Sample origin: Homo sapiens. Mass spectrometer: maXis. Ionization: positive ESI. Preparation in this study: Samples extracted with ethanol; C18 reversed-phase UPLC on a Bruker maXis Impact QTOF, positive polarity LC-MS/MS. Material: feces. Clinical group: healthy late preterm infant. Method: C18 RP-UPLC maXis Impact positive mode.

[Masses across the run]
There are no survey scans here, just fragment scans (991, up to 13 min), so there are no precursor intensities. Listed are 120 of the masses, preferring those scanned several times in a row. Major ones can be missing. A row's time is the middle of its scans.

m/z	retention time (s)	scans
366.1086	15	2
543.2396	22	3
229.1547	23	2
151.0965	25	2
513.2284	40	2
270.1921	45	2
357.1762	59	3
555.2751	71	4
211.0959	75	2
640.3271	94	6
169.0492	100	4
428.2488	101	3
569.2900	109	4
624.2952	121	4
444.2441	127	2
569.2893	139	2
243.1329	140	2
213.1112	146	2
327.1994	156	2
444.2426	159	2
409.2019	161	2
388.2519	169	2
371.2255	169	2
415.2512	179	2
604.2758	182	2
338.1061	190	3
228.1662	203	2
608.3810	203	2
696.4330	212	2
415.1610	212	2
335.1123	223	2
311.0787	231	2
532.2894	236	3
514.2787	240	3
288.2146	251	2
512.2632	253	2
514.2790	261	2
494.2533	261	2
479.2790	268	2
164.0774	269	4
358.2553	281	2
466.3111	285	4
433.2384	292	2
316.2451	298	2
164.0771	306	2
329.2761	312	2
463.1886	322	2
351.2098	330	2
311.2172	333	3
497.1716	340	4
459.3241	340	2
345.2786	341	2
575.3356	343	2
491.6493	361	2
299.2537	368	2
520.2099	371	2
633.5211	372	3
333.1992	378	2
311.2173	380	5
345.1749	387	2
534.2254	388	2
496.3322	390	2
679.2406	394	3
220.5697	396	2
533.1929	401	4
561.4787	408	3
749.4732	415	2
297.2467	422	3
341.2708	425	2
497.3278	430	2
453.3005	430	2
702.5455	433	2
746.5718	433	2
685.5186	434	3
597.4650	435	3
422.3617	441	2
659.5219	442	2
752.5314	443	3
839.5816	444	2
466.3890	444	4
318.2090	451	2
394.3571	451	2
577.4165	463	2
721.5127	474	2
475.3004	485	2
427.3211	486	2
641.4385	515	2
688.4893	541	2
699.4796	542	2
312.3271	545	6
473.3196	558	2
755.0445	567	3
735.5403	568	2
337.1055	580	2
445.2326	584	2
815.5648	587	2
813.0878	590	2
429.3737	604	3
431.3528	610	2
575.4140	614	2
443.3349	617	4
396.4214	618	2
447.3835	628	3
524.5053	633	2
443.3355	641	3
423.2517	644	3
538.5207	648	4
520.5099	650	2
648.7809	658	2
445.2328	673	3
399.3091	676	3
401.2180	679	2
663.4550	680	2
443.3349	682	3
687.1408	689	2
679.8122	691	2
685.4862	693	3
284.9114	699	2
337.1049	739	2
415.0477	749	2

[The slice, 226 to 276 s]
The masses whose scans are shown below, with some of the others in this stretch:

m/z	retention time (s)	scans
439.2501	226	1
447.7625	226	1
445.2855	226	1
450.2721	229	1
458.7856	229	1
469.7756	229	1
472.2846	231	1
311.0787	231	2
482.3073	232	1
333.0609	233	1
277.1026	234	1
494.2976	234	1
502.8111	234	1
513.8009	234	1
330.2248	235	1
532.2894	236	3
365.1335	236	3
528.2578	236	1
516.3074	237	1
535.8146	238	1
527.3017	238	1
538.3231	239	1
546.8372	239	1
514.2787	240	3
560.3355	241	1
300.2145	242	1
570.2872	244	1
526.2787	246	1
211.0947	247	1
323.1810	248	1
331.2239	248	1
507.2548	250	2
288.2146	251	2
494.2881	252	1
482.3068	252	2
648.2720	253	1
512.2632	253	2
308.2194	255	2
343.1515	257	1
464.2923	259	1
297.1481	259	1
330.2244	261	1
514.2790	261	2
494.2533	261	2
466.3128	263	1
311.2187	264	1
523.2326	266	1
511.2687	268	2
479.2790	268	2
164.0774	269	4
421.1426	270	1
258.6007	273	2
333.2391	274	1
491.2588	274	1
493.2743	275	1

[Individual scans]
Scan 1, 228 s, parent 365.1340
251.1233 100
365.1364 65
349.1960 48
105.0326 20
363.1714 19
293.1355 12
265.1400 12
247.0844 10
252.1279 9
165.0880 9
Ion formula probably C20H22NaO5+. A better scan would help confirm this.

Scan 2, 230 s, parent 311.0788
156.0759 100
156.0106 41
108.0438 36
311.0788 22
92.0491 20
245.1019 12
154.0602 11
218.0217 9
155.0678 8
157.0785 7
[M+H]+ of C12H14N4O4S, probably Sulfadimethoxine, COc1cc(NS(=O)(=O)c2ccc(N)cc2)nc(OC)n1. (p = 0.74). Class: Benzene and substituted derivatives. A better scan would help confirm this.
Annotated peaks: 311.0788: precursor | 245.1019: C12H13N4O2+ loss of H2O2S | 156.0759: C6H10N3O2+ (piece *Nc1cc(OC)nc(OC)n1) | 156.0106: C6H6NO2S+ (piece *S(=O)(=O)c1ccc(N)cc1) | 154.0602: C6H8N3O2+ (piece *Nc1cc(OC)nc(OC)n1) | 108.0438: C6H6NO+ | 92.0491: C6H6N+ (piece *c1ccc(N)cc1)
Possible structures for C12H14N4O4S [M+H]+ (probability): 0.74 Sulfadimethoxine, COc1cc(NS(=O)(=O)c2ccc(N)cc2)nc(OC)n1 | 0.08 sulphamoprine, COc1cc(OC)nc(NS(=O)(=O)c2ccc(N)cc2)n1 | 0.05 Sulfadoxine, COc1ncnc(NS(=O)(=O)c2ccc(N)cc2)c1OC | 0.13 something else

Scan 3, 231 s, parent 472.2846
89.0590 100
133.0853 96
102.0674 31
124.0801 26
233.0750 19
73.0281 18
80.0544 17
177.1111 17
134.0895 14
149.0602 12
Ion formula probably C24H42NO8+. A better scan would help confirm this. (p = 0.70).
Annotated peaks: 177.1111: C8H17O4+ | 149.0602: C9H9O2+ | 133.0853: C6H13O3+ | 89.0590: C4H9O2+ | 73.0281: C3H5O2+

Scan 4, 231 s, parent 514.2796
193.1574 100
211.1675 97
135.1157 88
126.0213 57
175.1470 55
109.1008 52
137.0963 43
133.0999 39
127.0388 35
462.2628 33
[M+H]+ of C26H43NO7S; a weak lead is CC(CCC(=O)NCCS(=O)(=O)O)C1CCC2C3C(O)CC4CC(O)CCC4(C)C3CC(=O)C12C or something close to it. (p = 0.56). Class: Steroids and steroid derivatives. A better scan would help confirm this.
Annotated peaks: 211.1675: C13H23O2+ | 193.1574: C13H21O+ | 175.1470: C13H19+ | 137.0963: C9H13O+ | 135.1157: C10H15+ | 133.0999: C10H13+ | 127.0388: C6H7O3+ | 126.0213: C2H8NO3S+ | 109.1008: C8H13+
Possible structures for C26H43NO7S [M+H]+ (probability): 0.34 CC(CCC(=O)NCCS(=O)(=O)O)C1CCC2C3C(O)CC4CC(O)CCC4(C)C3CC(=O)C12C | 0.66 something else

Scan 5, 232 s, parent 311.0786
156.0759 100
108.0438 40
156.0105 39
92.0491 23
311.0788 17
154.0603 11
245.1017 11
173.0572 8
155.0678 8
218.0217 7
[M+H]+ of C12H14N4O4S, probably Sulfadimethoxine, COc1cc(NS(=O)(=O)c2ccc(N)cc2)nc(OC)n1. (p = 0.79). Class: Benzene and substituted derivatives.
Annotated peaks: 311.0788: precursor | 245.1017: C12H13N4O2+ loss of H2O2S | 173.0572: C6H9N2O4+ | 156.0759: C6H10N3O2+ (piece *Nc1cc(OC)nc(OC)n1) | 156.0105: C6H6NO2S+ (piece *S(=O)(=O)c1ccc(N)cc1) | 154.0603: C6H8N3O2+ (piece *Nc1cc(OC)nc(OC)n1) | 108.0438: C6H6NO+ | 92.0491: C6H6N+ (piece *c1ccc(N)cc1)
Possible structures for C12H14N4O4S [M+H]+ (probability): 0.79 Sulfadimethoxine, COc1cc(NS(=O)(=O)c2ccc(N)cc2)nc(OC)n1 | 0.09 sulphamoprine, COc1cc(OC)nc(NS(=O)(=O)c2ccc(N)cc2)n1 | 0.05 Sulfadoxine, COc1ncnc(NS(=O)(=O)c2ccc(N)cc2)c1OC | 0.07 something else

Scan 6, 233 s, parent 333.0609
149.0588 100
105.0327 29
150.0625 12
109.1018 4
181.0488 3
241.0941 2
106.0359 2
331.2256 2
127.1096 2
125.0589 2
Appears at about the same time as scan 2, and the two masses fit one molecule, C12H14N4O4S, as [M+H]+ there and [M+Na]+ here. [M+Na]+ of C12H14N4O4S, probably Sulfadimethoxine, COc1cc(NS(=O)(=O)c2ccc(N)cc2)nc(OC)n1. (p = 0.74) Class: Benzene and substituted derivatives. Another ion of the same compound would help confirm this.

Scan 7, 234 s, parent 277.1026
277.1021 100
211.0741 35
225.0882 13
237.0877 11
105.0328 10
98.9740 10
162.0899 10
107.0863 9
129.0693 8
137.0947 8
Ion formula probably C13H18NaO5+. A better scan would help confirm this. (p = 0.68).
Annotated peaks: 277.1021: precursor | 129.0693: C10H9+ | 107.0863: C8H11+

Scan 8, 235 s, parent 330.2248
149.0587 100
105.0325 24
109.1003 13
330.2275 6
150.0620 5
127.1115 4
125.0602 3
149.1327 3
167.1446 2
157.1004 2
Ion formula probably C17H32NO5+. A better scan would help confirm this. (p = 0.60).
Annotated peaks: 330.2275: precursor | 149.0587: C9H9O2+ | 109.1003: C8H13+ | 105.0325: C7H5O+

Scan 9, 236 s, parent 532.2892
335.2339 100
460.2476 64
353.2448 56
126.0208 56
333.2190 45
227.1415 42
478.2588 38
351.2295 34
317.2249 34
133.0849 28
Ion C26H46NO8S+, likely [M+H]+ of C26H45NO8S; structure open. (p = 0.89). Class: Steroids and steroid derivatives.
Annotated peaks: 478.2588: C26H40NO5S+ loss of 3 H2O | 460.2476: C26H38NO4S+ | 353.2448: C24H33O2+ | 351.2295: C24H31O2+ | 335.2339: C24H31O+ | 333.2190: C24H29O+ | 317.2249: C24H29+ | 227.1415: C16H19O+ | 133.0849: C6H13O3+ | 126.0208: C2H8NO3S+
Possible structures for C26H45NO8S [M+H]+ (probability): 0.05 CC(CCC(=O)NCCS(=O)(=O)O)C1CCC2C3C(O)CC4C(O)C(O)CCC4(C)C3CC(O)C12C | 0.04 CC(CCC(=O)NCCS(=O)(=O)O)C1CCC2C3C(O)C(O)C4CC(O)CCC4(C)C3CC(O)C12C (in silico) | 0.04 CC(CCC(=O)NCCS(=O)(=O)O)C1CCC2(O)C3C(O)CC4CC(O)CC(O)C4(C)C3CCC12C | 0.87 something else

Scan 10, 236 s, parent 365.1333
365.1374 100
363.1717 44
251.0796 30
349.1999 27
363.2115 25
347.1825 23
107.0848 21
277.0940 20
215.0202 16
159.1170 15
Ion formula probably C20H22NaO5+. A better scan would help confirm this.

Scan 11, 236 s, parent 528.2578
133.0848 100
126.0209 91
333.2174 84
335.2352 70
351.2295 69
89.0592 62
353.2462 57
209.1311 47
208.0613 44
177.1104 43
The ion is C26H42NO8S+. (p = 0.91). Class: Steroids and steroid derivatives. A better scan would help confirm this.
Annotated peaks: 351.2295: C24H31O2+ | 335.2352: C24H31O+ | 333.2174: C24H29O+ | 209.1311: C16H17+ | 177.1104: C8H17O4+ | 133.0848: C6H13O3+ | 126.0209: C2H8NO3S+ | 89.0592: C4H9O2+

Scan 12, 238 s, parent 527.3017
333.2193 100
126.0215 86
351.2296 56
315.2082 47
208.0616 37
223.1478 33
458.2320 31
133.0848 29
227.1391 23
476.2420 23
Ion formula probably C24H47O12+. A better scan would help confirm this.

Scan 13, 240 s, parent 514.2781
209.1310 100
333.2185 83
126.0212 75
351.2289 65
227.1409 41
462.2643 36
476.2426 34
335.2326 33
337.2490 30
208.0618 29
[M+H]+ of C26H43NO7S; a weak lead is CC(CCC(=O)NCCS(=O)(=O)O)C1CCC2C3C(O)CC4CC(=O)CCC4(C)C3CC(O)C12C or something close to it. (p = 0.52).
Annotated peaks: 351.2289: C24H31O2+ | 337.2490: C24H33O+ | 335.2326: C24H31O+ | 333.2185: C24H29O+ | 227.1409: C16H19O+ | 209.1310: C16H17+ | 126.0212: C2H8NO3S+

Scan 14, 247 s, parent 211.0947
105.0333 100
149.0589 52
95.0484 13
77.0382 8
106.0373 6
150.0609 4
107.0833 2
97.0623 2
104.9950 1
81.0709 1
[M+H]+ of C11H14O4, probably 2-(2-Hydroxyethoxy)ethyl benzoate, O=C(OCCOCCO)c1ccccc1. (p = 0.75). Class: Benzene and substituted derivatives.
Annotated peaks: 149.0589: C9H9O2+ (piece *CCOC(=O)c1ccccc1) | 105.0333: C7H5O+ benzoyl | 95.0484: C6H7O+ | 77.0382: C6H5+ phenyl
Possible structures for C11H14O4 [M+H]+ (probability): 0.75 2-(2-Hydroxyethoxy)ethyl benzoate, O=C(OCCOCCO)c1ccccc1 | 0.25 something else

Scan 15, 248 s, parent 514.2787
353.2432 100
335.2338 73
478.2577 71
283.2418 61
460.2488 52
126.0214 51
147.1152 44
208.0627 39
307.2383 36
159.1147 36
Ion formula probably C26H44NO7S+. A better scan would help confirm this. (p = 0.82).
Annotated peaks: 478.2577: C26H40NO5S+ loss of 2 H2O | 460.2488: C26H38NO4S+ loss of 3 H2O | 353.2432: C24H33O2+ | 335.2338: C24H31O+ | 307.2383: C23H31+ | 208.0627: C7H14NO4S+ | 159.1147: C12H15+ | 147.1152: C11H15+ | 126.0214: C2H8NO3S+
Possible structures for C26H43NO7S [M+H]+ (probability): 0.05 CC(CCC(=O)NCCS(=O)(=O)O)C1CCC2C3C(OO)C=C4CC(O)CCC4(C)C3CCC12C (in silico) | 0.04 CC(CCC(=O)NCCS(=O)(=O)O)C1CCC2C3C(=O)C(O)C4CC(O)CCC4(C)C3CCC12C (in silico) | 0.04 7-oxo-taurodeoxycholate, CC(CCC(=O)NCCS(=O)(=O)O)C1CCC2C3C(=O)CC4CC(O)CCC4(C)C3CC(O)C12C | 0.87 something else

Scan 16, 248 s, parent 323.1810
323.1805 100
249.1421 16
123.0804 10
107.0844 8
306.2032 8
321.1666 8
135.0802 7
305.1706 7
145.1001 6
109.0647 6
Ion formula probably C18H27O5+. A better scan would help confirm this. (p = 0.68).
Annotated peaks: 305.1706: C18H25O4+ loss of H2O | 145.1001: C11H13+ | 135.0802: C9H11O+ | 123.0804: C8H11O+ | 109.0647: C7H9O+ | 107.0844: C8H11+

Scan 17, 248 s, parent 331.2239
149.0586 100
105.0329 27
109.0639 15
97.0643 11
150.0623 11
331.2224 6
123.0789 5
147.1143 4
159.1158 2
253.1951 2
Ion C21H31O3+, likely [M+H]+ of C21H30O3; structure open. (p = 0.82). Class: Steroids and steroid derivatives. A better scan would help confirm this.
Annotated peaks: 331.2224: precursor | 149.0586: C9H9O2+ | 123.0789: C8H11O+ | 109.0639: C7H9O+ | 105.0329: C7H5O+ | 97.0643: C6H9O+
Possible structures for C21H30O3 [M+H]+ (probability): 0.24 hydroxyprogesterone, CC(=O)C1(O)CCC2C3CCC4=CC(=O)CCC4(C)C3CCC21C | 0.18 16alpha-hydroxyprogesterone, CC(=O)C1C(O)CC2C3CCC4=CC(=O)CCC4(C)C3CCC21C | 0.04 CC(=O)C1CCC2(O)C3CCC4=CC(=O)CCC4(C)C3CCC12C | 0.04 15beta-Hydroxyprogesterone, CC(=O)C1CC(O)C2C3CCC4=CC(=O)CCC4(C)C3CCC12C | 0.03 12b-hydroxy-pregn-4-en-3,20-dione, CC(=O)C1CCC2C3CCC4=CC(=O)CCC4(C)C3CC(O)C12C | 0.47 something else

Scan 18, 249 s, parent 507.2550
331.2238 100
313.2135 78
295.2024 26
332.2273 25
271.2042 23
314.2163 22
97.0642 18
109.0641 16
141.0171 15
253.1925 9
Ion C27H39O9+, likely [M+H]+ of C27H38O9; structure open. A better scan would help confirm this. (p = 0.84).
Annotated peaks: 331.2238: C21H31O3+ | 313.2135: C21H29O2+ | 295.2024: C21H27O+ | 271.2042: C19H27O+ | 253.1925: C19H25+ | 141.0171: C6H5O4+ | 109.0641: C7H9O+ | 97.0642: C6H9O+
Possible structures for C27H38O9 [M+H]+ (probability): 0.21 11-Hydroxyprogesterone 11-glucuronide, CC(=O)C1CCC2C3CCC4=CC(=O)CCC4(C)C3C(OC3OC(C(=O)O)C(O)C(O)C3O)CC12C | 0.79 something else

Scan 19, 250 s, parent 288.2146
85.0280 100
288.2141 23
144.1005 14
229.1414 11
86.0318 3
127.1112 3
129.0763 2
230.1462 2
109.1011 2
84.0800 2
Ion formula probably C15H30NO4+. A better scan would help confirm this. (p = 0.68).
Annotated peaks: 288.2141: precursor | 229.1414: C12H21O4+ loss of C3H9N | 144.1005: C7H14NO2+ | 85.0280: C4H5O2+

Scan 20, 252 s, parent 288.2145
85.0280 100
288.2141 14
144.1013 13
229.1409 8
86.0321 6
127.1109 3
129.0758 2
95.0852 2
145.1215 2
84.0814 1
Ion formula probably C15H30NO4+. A better scan would help confirm this. (p = 0.83).
Annotated peaks: 288.2141: precursor | 229.1409: C12H21O4+ loss of C3H9N | 144.1013: C7H14NO2+ | 85.0280: C4H5O2+

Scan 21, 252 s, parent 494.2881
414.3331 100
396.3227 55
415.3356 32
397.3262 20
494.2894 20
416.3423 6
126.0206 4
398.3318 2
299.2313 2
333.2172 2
Ion formula probably C27H44NO5S+. A better scan would help confirm this.

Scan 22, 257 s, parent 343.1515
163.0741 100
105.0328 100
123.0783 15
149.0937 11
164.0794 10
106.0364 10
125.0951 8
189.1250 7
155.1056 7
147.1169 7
Ion C20H23O5+, likely [M+H]+ of C20H22O5; structure open. (p = 0.83).
Annotated peaks: 189.1250: C13H17O+ | 163.0741: C10H11O2+ | 155.1056: C9H15O2+ | 147.1169: C11H15+ | 125.0951: C8H13O+ | 105.0328: C7H5O+
Possible structures for C20H22O5 [M+H]+ (probability): 0.23 Di(propylene glycol) dibenzoate, CC(COCC(C)OC(=O)c1ccccc1)OC(=O)c1ccccc1 | 0.77 something else

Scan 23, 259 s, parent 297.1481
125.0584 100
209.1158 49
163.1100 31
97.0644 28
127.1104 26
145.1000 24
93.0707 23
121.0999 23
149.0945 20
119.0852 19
Ion formula probably C19H21O3+. A better scan would help confirm this. (p = 0.82).
Annotated peaks: 209.1158: C12H17O3+ loss of C7H4 | 163.1100: C11H15O+ | 149.0945: C10H13O+ | 145.1000: C11H13+ | 127.1104: C8H15O+ | 125.0584: C7H9O2+ | 121.0999: C9H13+ | 119.0852: C9H11+ | 97.0644: C6H9O+ | 93.0707: C7H9+

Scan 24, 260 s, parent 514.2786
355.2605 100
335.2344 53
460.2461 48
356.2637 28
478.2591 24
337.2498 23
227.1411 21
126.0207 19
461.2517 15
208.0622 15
Ion C26H44NO7S+, likely [M+H]+ of C26H43NO7S; structure open. (p = 0.74). Class: Steroids and steroid derivatives.
Annotated peaks: 478.2591: C26H40NO5S+ loss of 2 H2O | 460.2461: C26H38NO4S+ loss of 3 H2O | 355.2605: C24H35O2+ | 337.2498: C24H33O+ | 335.2344: C24H31O+ | 227.1411: C16H19O+ | 126.0207: C2H8NO3S+
Possible structures for C26H43NO7S [M+H]+ (probability): 0.09 7-oxo-taurodeoxycholate, CC(CCC(=O)NCCS(=O)(=O)O)C1CCC2C3C(=O)CC4CC(O)CCC4(C)C3CC(O)C12C | 0.03 CC(CCC(=O)NCCS(=O)(=O)O)C1CCC23C4C(CC(O)C12C)C1(C)CCC(O)CC1CC43O | 0.88 something else

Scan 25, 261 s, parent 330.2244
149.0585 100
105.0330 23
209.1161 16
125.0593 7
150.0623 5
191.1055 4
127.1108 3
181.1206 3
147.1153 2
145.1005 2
Ion formula probably C17H32NO5+. A better scan would help confirm this. (p = 0.68).
Annotated peaks: 149.0585: C9H9O2+ | 125.0593: C7H9O2+ | 105.0330: C7H5O+

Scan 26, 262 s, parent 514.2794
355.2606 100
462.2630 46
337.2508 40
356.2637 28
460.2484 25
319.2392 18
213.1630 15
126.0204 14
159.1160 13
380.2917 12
Ion C26H44NO7S+, likely [M+H]+ of C26H43NO7S; structure open. (p = 0.73). Class: Steroids and steroid derivatives.
Annotated peaks: 460.2484: C26H38NO4S+ loss of 3 H2O | 355.2606: C24H35O2+ | 337.2508: C24H33O+ | 319.2392: C24H31+ | 213.1630: C16H21+ | 159.1160: C12H15+ | 126.0204: C2H8NO3S+
Possible structures for C26H43NO7S [M+H]+ (probability): 0.09 7-oxo-taurodeoxycholate, CC(CCC(=O)NCCS(=O)(=O)O)C1CCC2C3C(=O)CC4CC(O)CCC4(C)C3CC(O)C12C | 0.03 CC(CCC(=O)NCCS(=O)(=O)O)C1CCC23C4C(CC(O)C12C)C1(C)CCC(O)CC1CC43O | 0.88 something else

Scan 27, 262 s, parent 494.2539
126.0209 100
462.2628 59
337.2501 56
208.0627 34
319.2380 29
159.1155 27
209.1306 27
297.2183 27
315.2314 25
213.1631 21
Ion formula probably C26H40NO6S+. (p = 0.81). Class: Steroids and steroid derivatives.
Annotated peaks: 337.2501: C24H33O+ | 319.2380: C24H31+ | 297.2183: C21H29O+ | 213.1631: C16H21+ | 209.1306: C16H17+ | 208.0627: C7H14NO4S+ | 159.1155: C12H15+ | 126.0209: C2H8NO3S+

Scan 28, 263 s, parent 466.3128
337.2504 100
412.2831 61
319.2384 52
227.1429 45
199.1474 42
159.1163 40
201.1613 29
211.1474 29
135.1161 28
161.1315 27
Tentatively glycocholic acid, CC(CCC(=O)NCC(=O)O)C1CCC2C3C(O)CC4CC(O)CCC4(C)C3CC(O)C12C (C26H43NO6, [M+H]+). (p = 0.52). Class: Steroids and steroid derivatives.
Annotated peaks: 412.2831: C26H38NO3+ loss of 3 H2O | 337.2504: C24H33O+ | 319.2384: C24H31+ | 227.1429: C16H19O+ | 211.1474: C16H19+ | 201.1613: C15H21+ | 199.1474: C15H19+ | 161.1315: C12H17+ | 159.1163: C12H15+ | 135.1161: C10H15+
Possible structures for C26H43NO6 [M+H]+ (probability): 0.52 glycocholic acid, CC(CCC(=O)NCC(=O)O)C1CCC2C3C(O)CC4CC(O)CCC4(C)C3CC(O)C12C | 0.07 CC(CCC(=O)NCC(=O)O)C1CCC2C3(O)CCC4CC(O)CCC4(C)C3CC(O)C12C | 0.06 glycohyocholic acid, CC(CCC(=O)NCC(=O)O)C1CCC2C3C(O)C(O)C4CC(O)CCC4(C)C3CCC12C | 0.35 something else

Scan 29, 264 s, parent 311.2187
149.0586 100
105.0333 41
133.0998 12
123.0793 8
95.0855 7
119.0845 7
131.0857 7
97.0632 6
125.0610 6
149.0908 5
Ion formula probably C18H31O4+. (p = 0.82).
Annotated peaks: 149.0586: C9H9O2+ | 133.0998: C10H13+ | 131.0857: C10H11+ | 125.0610: C7H9O2+ | 123.0793: C8H11O+ | 119.0845: C9H11+ | 105.0333: C7H5O+ | 97.0632: C6H9O+ | 95.0855: C7H11+

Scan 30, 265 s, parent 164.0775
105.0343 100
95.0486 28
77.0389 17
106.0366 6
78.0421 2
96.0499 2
The ion is C10H11O2+. The selected precursor is its M+1 isotope peak. (p = 0.93)

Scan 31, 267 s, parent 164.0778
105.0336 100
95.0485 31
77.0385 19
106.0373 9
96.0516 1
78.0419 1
The ion is C10H11O2+. The selected precursor is its M+1 isotope peak. (p = 0.96)

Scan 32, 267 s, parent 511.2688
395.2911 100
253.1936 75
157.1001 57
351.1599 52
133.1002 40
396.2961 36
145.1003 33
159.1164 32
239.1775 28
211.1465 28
Ion C27H43O7S+, likely [M+H]+ of C27H42O7S; structure open. (p = 0.75). Class: Steroids and steroid derivatives.
Annotated peaks: 351.1599: C19H27O4S+ | 253.1936: C19H25+ | 239.1775: C18H23+ | 211.1465: C16H19+ | 159.1164: C12H15+ | 157.1001: C12H13+ | 145.1003: C11H13+ | 133.1002: C10H13+

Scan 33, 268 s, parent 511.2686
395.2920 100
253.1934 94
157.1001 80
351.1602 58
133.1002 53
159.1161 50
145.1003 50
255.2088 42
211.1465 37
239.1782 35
Ion C27H43O7S+, likely [M+H]+ of C27H42O7S; structure open. (p = 0.75). Class: Steroids and steroid derivatives.
Annotated peaks: 351.1602: C19H27O4S+ | 255.2088: C19H27+ | 253.1934: C19H25+ | 239.1782: C18H23+ | 211.1465: C16H19+ | 159.1161: C12H15+ | 157.1001: C12H13+ | 145.1003: C11H13+ | 133.1002: C10H13+

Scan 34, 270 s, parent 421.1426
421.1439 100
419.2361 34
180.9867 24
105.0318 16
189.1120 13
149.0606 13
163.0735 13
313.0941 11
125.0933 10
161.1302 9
Ion formula probably C19H26NaO9+. A better scan would help confirm this. (p = 0.73).
Annotated peaks: 421.1439: precursor | 313.0941: C14H17O8+ | 189.1120: C9H17O4+ | 149.0606: C9H9O2+ | 125.0933: C6H14NaO+

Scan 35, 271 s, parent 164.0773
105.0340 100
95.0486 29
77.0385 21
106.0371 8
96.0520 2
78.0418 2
The ion is C10H11O2+. The selected precursor is its M+1 isotope peak. (p = 0.91)

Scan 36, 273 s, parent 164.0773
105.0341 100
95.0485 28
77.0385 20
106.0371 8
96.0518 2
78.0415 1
Ion formula probably C10H11O2+. The selected precursor is its M+1 isotope peak. (p = 0.86)

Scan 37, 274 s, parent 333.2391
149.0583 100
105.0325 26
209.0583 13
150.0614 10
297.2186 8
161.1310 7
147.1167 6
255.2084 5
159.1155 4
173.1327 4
The ion is C21H33O3+. A better scan would help confirm this. (p = 0.93).
Annotated peaks: 297.2186: C21H29O+ loss of 2 H2O | 255.2084: C19H27+ loss of C2H6O3 | 161.1310: C12H17+ | 159.1155: C12H15+ | 149.0583: C9H9O2+ | 147.1167: C11H15+ | 105.0325: C7H5O+
Possible structures for C21H32O3 [M+H]+ (probability): 0.10 Alfaxalone, CC(=O)C1CCC2C3CCC4CC(O)CCC4(C)C3C(=O)CC12C | 0.90 something else

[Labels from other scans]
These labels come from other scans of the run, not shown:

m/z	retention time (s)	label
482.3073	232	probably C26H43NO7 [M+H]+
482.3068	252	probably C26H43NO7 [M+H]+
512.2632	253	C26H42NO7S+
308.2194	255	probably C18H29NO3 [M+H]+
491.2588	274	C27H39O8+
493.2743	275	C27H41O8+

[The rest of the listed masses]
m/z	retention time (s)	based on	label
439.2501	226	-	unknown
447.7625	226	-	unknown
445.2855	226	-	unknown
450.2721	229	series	likely an ethoxylated polymer, one of a series with steps of C2H4O
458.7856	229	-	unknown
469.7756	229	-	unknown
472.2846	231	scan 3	tentatively C24H42NO8+, in a PEG-type series, so probably a contaminant
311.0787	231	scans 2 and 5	likely Sulfadimethoxine, C12H14N4O4S [M+H]+, often an added standard
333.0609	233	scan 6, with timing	probably [M+Na]+ of the molecule that gives 311.0787 (likely Sulfadimethoxine), often an added standard
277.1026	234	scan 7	tentatively C13H18NaO5+
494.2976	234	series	likely an ethoxylated polymer, one of a series with steps of C2H4O
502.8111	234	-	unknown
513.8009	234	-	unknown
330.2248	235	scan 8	tentatively C17H32NO5+
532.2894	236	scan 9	probably C26H45NO8S [M+H]+
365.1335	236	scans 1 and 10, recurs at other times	tentatively C20H22NaO5+ (perhaps background, or a peak's tail)
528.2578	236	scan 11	probably C26H42NO8S+
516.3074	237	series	likely an ethoxylated polymer, one of a series with steps of C2H4O
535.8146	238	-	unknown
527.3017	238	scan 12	tentatively C24H47O12+
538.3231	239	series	likely an ethoxylated polymer, one of a series with steps of C2H4O
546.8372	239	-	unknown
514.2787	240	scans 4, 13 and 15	tentatively CC(CCC(=O)NCCS(=O)(=O)O)C1CCC2C3C(O)CC4CC(O)CCC4(C)C3CC(=O)C12C or an isomer, C26H43NO7S [M+H]+
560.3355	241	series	likely an ethoxylated polymer, one of a series with steps of C2H4O
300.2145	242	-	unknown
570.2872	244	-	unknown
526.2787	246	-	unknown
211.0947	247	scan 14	likely 2-(2-Hydroxyethoxy)ethyl benzoate, C11H14O4 [M+H]+, usually a lab contaminant
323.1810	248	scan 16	tentatively C18H27O5+
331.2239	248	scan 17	probably C21H30O3 [M+H]+
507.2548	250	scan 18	probably C27H38O9 [M+H]+
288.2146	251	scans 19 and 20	tentatively C15H30NO4+
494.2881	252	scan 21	tentatively C27H44NO5S+
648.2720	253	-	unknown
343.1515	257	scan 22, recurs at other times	probably C20H22O5 [M+H]+ (perhaps background, or a peak's tail)
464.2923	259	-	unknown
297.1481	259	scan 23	tentatively C19H21O3+
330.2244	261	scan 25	tentatively C17H32NO5+
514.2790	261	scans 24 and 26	probably C26H43NO7S [M+H]+
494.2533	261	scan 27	tentatively C26H40NO6S+
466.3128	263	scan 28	tentatively glycocholic acid, C26H43NO6 [M+H]+
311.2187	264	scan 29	tentatively C18H31O4+
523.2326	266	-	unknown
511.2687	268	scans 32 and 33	probably C27H42O7S [M+H]+
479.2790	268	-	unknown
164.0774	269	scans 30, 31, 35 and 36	perhaps an isotope peak of C10H11O2+
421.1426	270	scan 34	tentatively C19H26NaO9+
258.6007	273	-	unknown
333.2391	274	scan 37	probably C21H33O3+

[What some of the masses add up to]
- At 231 s, 2 masses probably come from one molecule, likely Sulfadimethoxine (C12H14N4O4S), often an added standard: 311.0787 [M+H]+ and 333.0609 [M+Na]+.